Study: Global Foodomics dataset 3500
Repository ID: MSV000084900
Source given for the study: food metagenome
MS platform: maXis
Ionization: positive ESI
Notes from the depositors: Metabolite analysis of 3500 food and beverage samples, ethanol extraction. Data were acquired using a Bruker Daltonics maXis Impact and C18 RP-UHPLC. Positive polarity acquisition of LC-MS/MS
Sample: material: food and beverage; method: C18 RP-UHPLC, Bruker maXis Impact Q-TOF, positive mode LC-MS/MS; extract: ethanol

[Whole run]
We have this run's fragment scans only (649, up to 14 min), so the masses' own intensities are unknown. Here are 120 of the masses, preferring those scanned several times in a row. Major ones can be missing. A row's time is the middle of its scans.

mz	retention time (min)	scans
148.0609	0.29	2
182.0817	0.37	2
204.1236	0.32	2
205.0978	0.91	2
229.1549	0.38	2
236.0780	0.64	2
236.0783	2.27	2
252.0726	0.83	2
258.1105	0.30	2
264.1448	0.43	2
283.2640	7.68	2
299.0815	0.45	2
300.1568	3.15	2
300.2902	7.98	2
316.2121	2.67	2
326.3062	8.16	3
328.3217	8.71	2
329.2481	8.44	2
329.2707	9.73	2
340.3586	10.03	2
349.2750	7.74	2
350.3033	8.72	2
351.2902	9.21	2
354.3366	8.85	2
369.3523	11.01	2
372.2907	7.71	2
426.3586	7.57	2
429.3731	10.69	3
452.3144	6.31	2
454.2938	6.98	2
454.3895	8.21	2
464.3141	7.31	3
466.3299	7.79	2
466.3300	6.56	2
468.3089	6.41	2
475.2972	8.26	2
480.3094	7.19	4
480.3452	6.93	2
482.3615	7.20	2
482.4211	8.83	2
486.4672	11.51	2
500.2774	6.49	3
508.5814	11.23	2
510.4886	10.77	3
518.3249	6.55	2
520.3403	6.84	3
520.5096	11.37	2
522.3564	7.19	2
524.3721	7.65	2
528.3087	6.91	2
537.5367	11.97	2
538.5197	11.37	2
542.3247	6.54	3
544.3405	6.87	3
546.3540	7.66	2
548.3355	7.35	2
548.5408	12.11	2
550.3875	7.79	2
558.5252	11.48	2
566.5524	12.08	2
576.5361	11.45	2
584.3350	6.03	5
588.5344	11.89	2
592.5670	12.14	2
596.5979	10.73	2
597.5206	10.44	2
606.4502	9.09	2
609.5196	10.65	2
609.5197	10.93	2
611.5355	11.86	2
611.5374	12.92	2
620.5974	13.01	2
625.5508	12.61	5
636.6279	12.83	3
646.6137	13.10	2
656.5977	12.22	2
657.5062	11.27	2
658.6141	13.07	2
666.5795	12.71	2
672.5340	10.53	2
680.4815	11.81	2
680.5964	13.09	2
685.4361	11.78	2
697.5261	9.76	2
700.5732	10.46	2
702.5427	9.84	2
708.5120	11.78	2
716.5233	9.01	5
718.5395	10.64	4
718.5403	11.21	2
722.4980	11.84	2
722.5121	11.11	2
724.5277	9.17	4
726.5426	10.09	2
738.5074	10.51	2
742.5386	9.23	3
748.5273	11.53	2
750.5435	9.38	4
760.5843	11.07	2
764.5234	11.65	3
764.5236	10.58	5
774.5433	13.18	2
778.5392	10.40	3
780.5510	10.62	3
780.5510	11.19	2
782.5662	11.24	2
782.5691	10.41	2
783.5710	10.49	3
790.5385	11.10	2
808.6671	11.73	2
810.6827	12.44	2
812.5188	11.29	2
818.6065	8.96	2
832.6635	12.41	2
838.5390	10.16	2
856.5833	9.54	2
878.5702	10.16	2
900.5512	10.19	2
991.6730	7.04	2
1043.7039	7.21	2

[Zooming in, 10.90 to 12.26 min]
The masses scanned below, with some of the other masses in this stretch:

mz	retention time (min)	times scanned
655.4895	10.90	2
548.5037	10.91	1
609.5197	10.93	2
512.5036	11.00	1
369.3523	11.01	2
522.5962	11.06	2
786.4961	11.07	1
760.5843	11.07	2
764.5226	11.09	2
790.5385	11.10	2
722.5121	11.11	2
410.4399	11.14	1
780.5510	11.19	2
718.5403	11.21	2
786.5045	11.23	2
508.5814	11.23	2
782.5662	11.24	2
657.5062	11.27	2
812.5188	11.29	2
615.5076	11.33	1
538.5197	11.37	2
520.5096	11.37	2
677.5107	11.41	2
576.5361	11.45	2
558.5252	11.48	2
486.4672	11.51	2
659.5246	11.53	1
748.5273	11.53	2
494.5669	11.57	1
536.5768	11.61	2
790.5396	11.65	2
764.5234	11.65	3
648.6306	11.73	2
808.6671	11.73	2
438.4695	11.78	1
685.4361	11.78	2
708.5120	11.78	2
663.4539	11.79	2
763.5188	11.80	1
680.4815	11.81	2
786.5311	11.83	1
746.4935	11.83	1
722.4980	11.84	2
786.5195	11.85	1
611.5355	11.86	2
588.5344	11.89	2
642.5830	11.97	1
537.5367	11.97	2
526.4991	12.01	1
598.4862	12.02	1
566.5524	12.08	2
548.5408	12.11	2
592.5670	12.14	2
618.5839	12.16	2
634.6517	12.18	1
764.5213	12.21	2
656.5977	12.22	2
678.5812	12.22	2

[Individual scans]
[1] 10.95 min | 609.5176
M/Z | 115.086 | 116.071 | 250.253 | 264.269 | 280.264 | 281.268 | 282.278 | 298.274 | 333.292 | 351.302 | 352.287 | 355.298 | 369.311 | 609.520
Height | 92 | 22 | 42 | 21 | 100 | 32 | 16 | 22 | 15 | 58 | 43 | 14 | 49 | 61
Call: By mass alone: 116.071 C5H10NO2+, 115.086 C5H11N2O+. No confident formula. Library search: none.

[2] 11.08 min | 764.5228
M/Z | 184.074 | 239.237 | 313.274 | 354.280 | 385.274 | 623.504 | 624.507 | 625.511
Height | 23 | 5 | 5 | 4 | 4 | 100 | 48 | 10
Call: The ion is C43H75NO8P+.

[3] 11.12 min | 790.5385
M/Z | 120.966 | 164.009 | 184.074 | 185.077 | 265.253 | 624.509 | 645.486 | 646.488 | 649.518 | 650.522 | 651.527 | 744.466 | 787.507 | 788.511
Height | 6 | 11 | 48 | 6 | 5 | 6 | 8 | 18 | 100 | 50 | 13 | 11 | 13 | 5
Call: The ion is C45H77NO8P+.

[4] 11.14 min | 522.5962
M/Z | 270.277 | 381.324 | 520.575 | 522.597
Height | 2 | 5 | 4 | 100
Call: The ion is C36H76N+. This scan alone may not settle the call.

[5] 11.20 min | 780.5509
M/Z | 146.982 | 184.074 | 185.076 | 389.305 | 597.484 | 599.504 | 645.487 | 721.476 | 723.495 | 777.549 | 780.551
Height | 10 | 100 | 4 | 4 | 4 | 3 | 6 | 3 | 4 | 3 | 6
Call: Best ion formula, uncertain: C42H80NNaO8P+. Class: Glycerophospholipids.
Annotated peaks: 146.982: C2H5NaO4P+ | 723.495: C39H73NaO8P+ loss of C3H7N

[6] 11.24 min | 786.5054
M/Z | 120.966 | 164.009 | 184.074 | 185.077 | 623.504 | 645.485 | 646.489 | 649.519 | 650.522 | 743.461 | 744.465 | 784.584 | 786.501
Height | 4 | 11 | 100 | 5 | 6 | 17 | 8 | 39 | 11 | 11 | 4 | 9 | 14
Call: Best ion formula, uncertain: C43H74NNaO8P+.
Annotated peaks: 164.009: C2H8NNaO4P+ | 649.519: C41H70NaO4+ | 786.501: C43H74NNaO8P+ precursor

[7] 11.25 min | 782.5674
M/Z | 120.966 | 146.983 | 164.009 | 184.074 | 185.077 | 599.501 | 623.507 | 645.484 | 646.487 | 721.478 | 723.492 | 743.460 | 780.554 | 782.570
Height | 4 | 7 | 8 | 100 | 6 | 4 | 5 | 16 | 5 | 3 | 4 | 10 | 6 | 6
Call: The ion is C42H82NNaO8P+. Class: Glycerophospholipids. This scan alone may not settle the call.
Annotated peaks: 146.983: C2H5NaO4P+ | 164.009: C2H8NNaO4P+ | 623.507: C41H67O4+ | 645.484: C34H71NaO7P+ | 782.570: C42H82NNaO8P+ precursor

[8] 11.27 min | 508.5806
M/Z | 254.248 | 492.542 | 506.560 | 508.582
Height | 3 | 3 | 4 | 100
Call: Best ion formula, uncertain: C35H74N+. This scan alone may not settle the call.

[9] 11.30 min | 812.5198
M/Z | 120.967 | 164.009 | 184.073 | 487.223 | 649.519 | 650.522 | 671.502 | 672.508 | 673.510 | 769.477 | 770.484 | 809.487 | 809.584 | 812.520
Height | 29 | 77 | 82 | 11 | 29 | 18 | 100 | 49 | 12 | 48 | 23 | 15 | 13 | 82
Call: The ion is C45H76NNaO8P+.

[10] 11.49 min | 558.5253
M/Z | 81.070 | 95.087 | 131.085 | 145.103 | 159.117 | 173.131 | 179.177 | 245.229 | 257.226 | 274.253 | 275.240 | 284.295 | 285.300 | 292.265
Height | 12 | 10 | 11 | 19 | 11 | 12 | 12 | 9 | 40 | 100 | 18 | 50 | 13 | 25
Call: Best ion formula, uncertain: C37H68NO2+.

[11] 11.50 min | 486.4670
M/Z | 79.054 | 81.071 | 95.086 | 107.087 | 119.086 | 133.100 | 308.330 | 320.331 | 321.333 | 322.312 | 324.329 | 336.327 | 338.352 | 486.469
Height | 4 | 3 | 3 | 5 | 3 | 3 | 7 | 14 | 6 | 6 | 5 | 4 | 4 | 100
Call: Best ion formula, uncertain: C33H60NO+. This scan alone may not settle the call.

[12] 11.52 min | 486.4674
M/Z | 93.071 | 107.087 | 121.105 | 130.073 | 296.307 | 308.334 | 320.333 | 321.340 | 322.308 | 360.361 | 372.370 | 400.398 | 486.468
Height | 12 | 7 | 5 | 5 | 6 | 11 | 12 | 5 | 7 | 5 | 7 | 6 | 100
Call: Best ion formula, uncertain: C33H60NO+.
Annotated peaks: 93.071: C7H9+ | 107.087: C8H11+ | 308.334: C21H42N+ | 320.333: C22H42N+ | 486.468: C33H60NO+ precursor
Chance of each structure for C33H59NO [M+H]+: CC(CCCCCCCN)CCCC(C)C1CCC2C3CC=C4CC(O)CCC4(C)C3CCC12C (0.10) | CC(C)CCCC(C)C1CCC2C3CC=C4CC(O)(CCCCCCN)CCC4(C)C3CCC12C (0.10) | CC(C)CCCC(C)C1CCC2C3CCC4CC(OCN5CCCCC5)CCC4(C)C3CCC12C (0.10) | CC(C)CCCC(C)C1CCC2C3CCC4=CC(NCCCCCCO)CCC4(C)C3CCC12C (0.10) | CCCCNCCOC1CCC2(C)C(=CCC3C2CCC2(C)C(C(C)CCCC(C)C)CCC32)C1 (0.09) | other (0.51)

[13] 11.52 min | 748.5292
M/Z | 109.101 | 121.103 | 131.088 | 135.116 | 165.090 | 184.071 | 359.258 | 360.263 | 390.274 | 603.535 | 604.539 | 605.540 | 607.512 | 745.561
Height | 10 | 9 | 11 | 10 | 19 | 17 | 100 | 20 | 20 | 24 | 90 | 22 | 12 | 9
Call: The ion is C43H75NO7P+.

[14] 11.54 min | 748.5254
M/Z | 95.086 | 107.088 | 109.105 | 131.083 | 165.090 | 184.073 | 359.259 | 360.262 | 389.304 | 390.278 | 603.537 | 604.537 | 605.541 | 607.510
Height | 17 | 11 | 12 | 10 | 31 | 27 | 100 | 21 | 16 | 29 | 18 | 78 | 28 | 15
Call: Best ion formula, uncertain: C43H75NO7P+.
Annotated peaks: 95.086: C7H11+ | 359.259: C23H35O3+ | 390.278: C20H41NO4P+ | 603.537: C39H71O4+ | 607.510: C41H67O3+

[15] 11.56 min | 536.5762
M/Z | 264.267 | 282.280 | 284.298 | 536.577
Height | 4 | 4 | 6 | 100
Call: Best ion formula, uncertain: C36H74NO+.

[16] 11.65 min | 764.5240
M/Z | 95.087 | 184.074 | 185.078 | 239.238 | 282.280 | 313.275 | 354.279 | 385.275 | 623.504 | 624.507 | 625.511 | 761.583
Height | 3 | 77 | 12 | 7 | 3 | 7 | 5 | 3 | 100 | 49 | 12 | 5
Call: The ion is C43H75NO8P+.
Annotated peaks: 239.238: C16H31O+ | 313.275: C19H37O3+ | 354.279: C17H41NO4P+

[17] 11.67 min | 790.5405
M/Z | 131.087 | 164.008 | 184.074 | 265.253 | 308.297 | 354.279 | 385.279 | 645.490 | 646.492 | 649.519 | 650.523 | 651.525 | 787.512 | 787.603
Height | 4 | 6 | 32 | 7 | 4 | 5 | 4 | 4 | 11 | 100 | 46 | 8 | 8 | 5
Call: The ion is C45H77NO8P+.

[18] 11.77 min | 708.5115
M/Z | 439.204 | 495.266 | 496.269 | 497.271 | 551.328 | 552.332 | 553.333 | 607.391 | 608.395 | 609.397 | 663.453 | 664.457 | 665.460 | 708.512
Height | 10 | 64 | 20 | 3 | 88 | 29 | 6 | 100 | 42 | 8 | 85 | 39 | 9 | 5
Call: Precursor loses C2H7N to 663.453. Tentative formulas, best first: C46H66N3O3+ 0.15. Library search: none.

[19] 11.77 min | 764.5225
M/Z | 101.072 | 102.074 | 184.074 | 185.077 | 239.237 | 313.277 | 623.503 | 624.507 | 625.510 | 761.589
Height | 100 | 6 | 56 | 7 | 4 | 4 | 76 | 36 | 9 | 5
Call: The ion is C43H75NO8P+.

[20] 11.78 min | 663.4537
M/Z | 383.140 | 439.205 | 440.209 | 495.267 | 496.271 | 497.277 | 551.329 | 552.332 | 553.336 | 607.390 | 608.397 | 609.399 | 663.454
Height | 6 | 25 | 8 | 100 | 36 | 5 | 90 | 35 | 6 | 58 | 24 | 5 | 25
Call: [M+H]+, C42H63O4P, c1(C(C)(C)C)cc(C(C)(C)C)ccc1OP(=O)(Oc1ccc(C(C)(C)C)cc1C(C)(C)C)Oc1ccc(C(C)(C)C)cc1C(C)(C)C, Tris(2,4-di-tert-butylphenyl)phosphate [level 2].
Annotated peaks: 439.205: C26H32O4P+ | 495.267: C30H40O4P+ | 551.329: C34H48O4P+ | 663.454: C42H64O4P+ precursor

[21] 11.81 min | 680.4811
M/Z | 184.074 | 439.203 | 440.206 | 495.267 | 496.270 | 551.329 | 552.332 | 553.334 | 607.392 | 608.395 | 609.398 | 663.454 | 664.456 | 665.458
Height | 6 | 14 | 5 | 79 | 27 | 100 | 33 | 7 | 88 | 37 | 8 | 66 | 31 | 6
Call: Appears at about the same time as scan 20, and together they fit one molecule, C42H63O4P, as [M+H]+ there and [M+NH4]+ here. Tentatively Tris(2,4-di-tert-butylphenyl)phosphate, CC(C)(C)c1ccc(OP(=O)(Oc2ccc(C(C)(C)C)cc2C(C)(C)C)Oc2ccc(C(C)(C)C)cc2C(C)(C)C)c(C(C)(C)C)c1 (C42H63O4P, [M+NH4]+).
Annotated peaks: 439.203: C26H32O4P+ | 495.267: C30H40O4P+ | 551.329: C34H48O4P+ | 607.392: C38H56O4P+ loss of C4H11N | 663.454: C42H64O4P+ loss of NH3
Chance of each structure for C42H63O4P [M+NH4]+: Tris(2,4-di-tert-butylphenyl)phosphate, CC(C)(C)c1ccc(OP(=O)(Oc2ccc(C(C)(C)C)cc2C(C)(C)C)Oc2ccc(C(C)(C)C)cc2C(C)(C)C)c(C(C)(C)C)c1 (0.69) | tris(3,5-ditert-butylphenyl) phosphate, CC(C)(C)c1cc(OP(=O)(Oc2cc(C(C)(C)C)cc(C(C)(C)C)c2)Oc2cc(C(C)(C)C)cc(C(C)(C)C)c2)cc(C(C)(C)C)c1 (0.04) | other (0.27)

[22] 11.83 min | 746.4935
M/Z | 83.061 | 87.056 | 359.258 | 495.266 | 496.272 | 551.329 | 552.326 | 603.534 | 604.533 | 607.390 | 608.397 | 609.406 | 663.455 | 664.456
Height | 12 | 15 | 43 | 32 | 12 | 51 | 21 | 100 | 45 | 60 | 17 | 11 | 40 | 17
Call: By mass alone: 87.056 C3H7N2O+, 83.061 C4H7N2+. No confident formula. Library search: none.

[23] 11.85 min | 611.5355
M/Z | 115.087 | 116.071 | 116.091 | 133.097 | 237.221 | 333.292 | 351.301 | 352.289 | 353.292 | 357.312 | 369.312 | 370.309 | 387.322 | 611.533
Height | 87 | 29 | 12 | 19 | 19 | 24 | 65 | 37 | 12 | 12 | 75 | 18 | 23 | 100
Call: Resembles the [M+H]+ spectrum of a known compound (CCCCCCCCCCCCCCC(=O)OC(CCCCCCC)CCCCCCC(=O)NC(CCCN)C(=O)O, m/z 597.5201); the precursor differs by +CH2. That gives C36H70N2O5 ([M+H]+). The link is tentative.
Annotated peaks: 115.087: C5H11N2O+ | 116.071: C5H10NO2+ | 133.097: C5H13N2O2+ | 333.292: C21H37N2O+ | 351.301: C21H39N2O2+ | 357.312: C20H41N2O3+ | 369.312: C21H41N2O3+

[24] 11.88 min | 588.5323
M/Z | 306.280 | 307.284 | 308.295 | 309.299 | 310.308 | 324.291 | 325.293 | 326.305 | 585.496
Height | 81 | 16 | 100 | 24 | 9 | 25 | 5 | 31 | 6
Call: Ion C38H70NO3+, likely [M+H]+ of C38H69NO3; structure open.
Annotated peaks: 306.280: C20H36NO+ | 308.295: C20H38NO+ | 324.291: C20H38NO2+
Chance of each structure for C38H69NO3 [M+H]+: CCCCCC=CCC=CCCCCCCCC(=O)NCCOC(=O)CCCCCCCC=CCCCCCCCC (in silico) (0.14) | other (0.86)

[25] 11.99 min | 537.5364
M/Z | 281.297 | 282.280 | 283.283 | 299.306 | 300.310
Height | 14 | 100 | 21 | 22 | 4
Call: [M+H]+ of C34H68N2O2; a weak lead is N-[2-(hexadecanoylamino)ethyl]hexadecanamide, CCCCCCCCCCCCCCCC(=O)NCCNC(=O)CCCCCCCCCCCCCCC or something close to it.
Annotated peaks: 281.297: C18H37N2+ | 282.280: C18H36NO+ | 299.306: C18H39N2O+

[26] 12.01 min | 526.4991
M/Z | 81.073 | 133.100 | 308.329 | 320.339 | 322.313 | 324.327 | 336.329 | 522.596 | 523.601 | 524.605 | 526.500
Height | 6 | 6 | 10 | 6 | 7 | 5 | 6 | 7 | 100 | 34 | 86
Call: Best ion formula, uncertain: C36H64NO+. This scan alone may not settle the call. Much of the strong signal is not assigned to this ion.

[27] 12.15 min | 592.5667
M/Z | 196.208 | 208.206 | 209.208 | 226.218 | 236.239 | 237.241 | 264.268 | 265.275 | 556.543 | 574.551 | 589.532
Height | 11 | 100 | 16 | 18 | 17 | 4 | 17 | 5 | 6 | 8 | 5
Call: A weak lead: Cer 38:2;O2, C38H73NO3, [M+H]+. This scan alone may not settle the call.
Annotated peaks: 208.206: C14H26N+ | 226.218: C14H28NO+ | 236.239: C16H30N+

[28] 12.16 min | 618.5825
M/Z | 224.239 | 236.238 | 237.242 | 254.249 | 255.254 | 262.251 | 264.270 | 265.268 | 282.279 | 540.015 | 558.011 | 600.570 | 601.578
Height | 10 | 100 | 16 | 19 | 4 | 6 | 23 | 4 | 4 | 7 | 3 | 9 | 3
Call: Tentative formulas, best first: C40H76NO3+ 0.94. If right, neutral C40H75NO3, [M+H]+. Under C40H76NO3+: fragment formulas: 282.279 C18H36NO+, 264.270 C18H34N+, 254.249 C16H32NO+, 236.238 C16H30N+, 224.239 C15H30N+. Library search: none.

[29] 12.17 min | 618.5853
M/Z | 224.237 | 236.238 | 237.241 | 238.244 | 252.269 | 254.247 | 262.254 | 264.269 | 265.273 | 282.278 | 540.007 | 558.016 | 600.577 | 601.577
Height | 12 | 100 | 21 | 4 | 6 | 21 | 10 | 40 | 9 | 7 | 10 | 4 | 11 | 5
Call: Precursor loses H2O to 600.577. Tentative formulas, best first: C40H76NO3+ 0.64. If right, neutral C40H75NO3, [M+H]+. Under C40H76NO3+: fragments: 264.269 C18H34N+, 262.254 C18H32N+, 252.269 C17H34N+, 236.238 C16H30N+, 224.237 C15H30N+. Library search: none.

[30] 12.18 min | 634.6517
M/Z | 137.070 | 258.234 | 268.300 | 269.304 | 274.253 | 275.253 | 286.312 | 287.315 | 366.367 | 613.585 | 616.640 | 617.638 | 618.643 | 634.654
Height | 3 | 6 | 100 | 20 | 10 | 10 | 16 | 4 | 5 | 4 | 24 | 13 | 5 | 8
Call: Ion C42H84NO2+, likely [M+H]+ of C42H83NO2; structure open. This scan alone may not settle the call.
Annotated peaks: 268.300: C18H38N+ | 286.312: C18H40NO+ | 616.640: C42H82NO+ loss of H2O | 634.654: C42H84NO2+ precursor
Chance of each structure for C42H83NO2 [M+H]+: CCCCCCCCC=CCCCCCCCCCCCCCC(=O)NCCCCCCCCCCCCCCCCCCO (in silico) (0.05) | N-[(2S,3R)-3-hydroxyoctadecan-2-yl]tetracos-15-enamide, CCCCCCCCC=CCCCCCCCCCCCCCC(=O)NC(C)C(O)CCCCCCCCCCCCCCC (0.05) | CCCCCCCCC=CCCCCCCCCNC(=O)CCCCCCCCCCCCCCCCCCCCCCCO (in silico) (0.05) | other (0.85)

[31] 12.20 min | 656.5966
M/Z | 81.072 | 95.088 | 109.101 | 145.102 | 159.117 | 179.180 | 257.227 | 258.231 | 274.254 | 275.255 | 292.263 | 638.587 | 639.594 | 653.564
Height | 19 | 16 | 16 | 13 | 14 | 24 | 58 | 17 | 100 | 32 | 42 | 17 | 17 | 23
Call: A weak lead: Cer 43:5;O2, C43H77NO3, [M+H]+.
Annotated peaks: 109.101: C8H13+ | 145.102: C11H13+ | 159.117: C12H15+ | 179.180: C13H23+ | 257.227: C19H29+ | 274.254: C19H32N+ | 638.587: C43H76NO2+ loss of H2O

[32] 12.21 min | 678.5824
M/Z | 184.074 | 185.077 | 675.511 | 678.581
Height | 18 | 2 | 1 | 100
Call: Elutes with scan 31, and the two masses fit one molecule, C43H77NO3, as [M+H]+ there and [M+Na]+ here. From this scan alone: Best ion formula, uncertain: C38H81NO6P+. Class: Glycerophospholipids. This scan alone may not settle the call.

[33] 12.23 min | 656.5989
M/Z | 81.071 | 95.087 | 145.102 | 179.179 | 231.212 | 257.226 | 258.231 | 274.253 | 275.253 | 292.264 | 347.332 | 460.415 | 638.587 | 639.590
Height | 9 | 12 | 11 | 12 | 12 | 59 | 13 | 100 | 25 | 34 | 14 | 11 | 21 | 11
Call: A weak lead: Cer 43:5;O2, C43H77NO3, [M+H]+.
Annotated peaks: 81.071: C6H9+ | 95.087: C7H11+ | 145.102: C11H13+ | 231.212: C17H27+ | 274.253: C19H32N+ | 292.264: C19H34NO+ | 347.332: C24H43O+ | 460.415: C30H54NO2+ | 638.587: C43H76NO2+ loss of H2O

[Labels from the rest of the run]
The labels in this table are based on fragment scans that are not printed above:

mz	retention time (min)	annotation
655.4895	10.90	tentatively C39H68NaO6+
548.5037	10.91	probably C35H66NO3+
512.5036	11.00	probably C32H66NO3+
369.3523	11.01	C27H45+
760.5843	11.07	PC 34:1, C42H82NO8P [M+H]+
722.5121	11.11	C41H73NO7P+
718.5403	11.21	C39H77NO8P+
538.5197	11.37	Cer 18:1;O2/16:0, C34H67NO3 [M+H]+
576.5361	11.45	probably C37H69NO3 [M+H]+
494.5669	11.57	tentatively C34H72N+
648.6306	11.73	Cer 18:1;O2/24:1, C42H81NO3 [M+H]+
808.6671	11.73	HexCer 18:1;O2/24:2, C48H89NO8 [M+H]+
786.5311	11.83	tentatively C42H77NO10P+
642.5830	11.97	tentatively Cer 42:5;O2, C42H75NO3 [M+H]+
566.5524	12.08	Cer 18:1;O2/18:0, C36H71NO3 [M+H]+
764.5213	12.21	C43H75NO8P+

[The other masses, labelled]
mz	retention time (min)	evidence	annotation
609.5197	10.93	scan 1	not assigned
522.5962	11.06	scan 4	probably C36H76N+
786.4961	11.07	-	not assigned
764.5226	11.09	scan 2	probably C43H75NO8P+
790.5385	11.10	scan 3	probably C45H77NO8P+
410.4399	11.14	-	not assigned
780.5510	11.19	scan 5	tentatively C42H80NNaO8P+
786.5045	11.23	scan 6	tentatively C43H74NNaO8P+
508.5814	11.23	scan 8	tentatively C35H74N+
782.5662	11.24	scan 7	probably C42H82NNaO8P+
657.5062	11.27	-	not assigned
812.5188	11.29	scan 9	probably C45H76NNaO8P+
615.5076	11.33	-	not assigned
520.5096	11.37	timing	probably [M+H-H2O]+ of the molecule that gives 538.5197 (Cer 18:1;O2/16:0)
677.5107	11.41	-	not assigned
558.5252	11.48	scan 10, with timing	probably [M+H-H2O]+ of the molecule that gives 576.5361 (C37H69NO3)
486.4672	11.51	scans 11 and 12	tentatively C33H60NO+
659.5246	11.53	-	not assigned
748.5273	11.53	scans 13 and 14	probably C43H75NO7P+
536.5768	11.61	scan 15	tentatively C36H74NO+
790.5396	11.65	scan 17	probably C45H77NO8P+
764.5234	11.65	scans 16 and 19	C43H75NO8P+
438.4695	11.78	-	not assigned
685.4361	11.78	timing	probably [M+Na]+ of the molecule that gives 663.4539 (putatively Tris(2,4-di-tert-butylphenyl)phosphate), usually a lab contaminant
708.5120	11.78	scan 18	not assigned
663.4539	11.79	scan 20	putatively Tris(2,4-di-tert-butylphenyl)phosphate, C42H63O4P [M+H]+, usually a lab contaminant
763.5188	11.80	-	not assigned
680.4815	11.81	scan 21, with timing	probably [M+NH4]+ of the molecule that gives 663.4539 (putatively Tris(2,4-di-tert-butylphenyl)phosphate), usually a lab contaminant
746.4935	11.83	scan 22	not assigned
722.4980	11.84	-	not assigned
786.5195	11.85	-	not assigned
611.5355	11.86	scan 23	probably C36H70N2O5 [M+H]+
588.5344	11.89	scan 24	probably C38H69NO3 [M+H]+
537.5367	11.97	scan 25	tentatively N-[2-(hexadecanoylamino)ethyl]hexadecanamide or an isomer, C34H68N2O2 [M+H]+, usually a lab contaminant
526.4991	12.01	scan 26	tentatively C36H64NO+ (the spectrum may be mixed)
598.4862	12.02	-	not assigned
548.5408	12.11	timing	probably [M+H-H2O]+ of the molecule that gives 566.5524 (Cer 18:1;O2/18:0)
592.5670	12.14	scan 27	tentatively Cer 38:2;O2, C38H73NO3 [M+H]+
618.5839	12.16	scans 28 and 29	not assigned
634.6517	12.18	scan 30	probably C42H83NO2 [M+H]+
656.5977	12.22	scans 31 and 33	tentatively Cer 43:5;O2, C43H77NO3 [M+H]+
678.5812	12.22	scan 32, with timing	tentatively C38H81NO6P+, though it may just be [M+Na]+ of the molecule that gives 656.5977 (tentatively Cer 43:5;O2)

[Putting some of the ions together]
- At 11.37 min, 2 masses probably come from one molecule, Cer 18:1;O2/16:0 (C34H67NO3): 538.5197 [M+H]+ and 520.5096 [M+H-H2O]+.
- At 11.45 min, 2 masses probably come from one molecule, C37H69NO3: 576.5361 [M+H]+ and 558.5252 [M+H-H2O]+.
- At 11.79 min, 3 masses probably come from one molecule, putatively Tris(2,4-di-tert-butylphenyl)phosphate (C42H63O4P), usually a lab contaminant: 663.4539 [M+H]+, 685.4361 [M+Na]+ and 680.4815 [M+NH4]+.
- At 12.08 min, 2 masses probably come from one molecule, Cer 18:1;O2/18:0 (C36H71NO3): 566.5524 [M+H]+ and 548.5408 [M+H-H2O]+.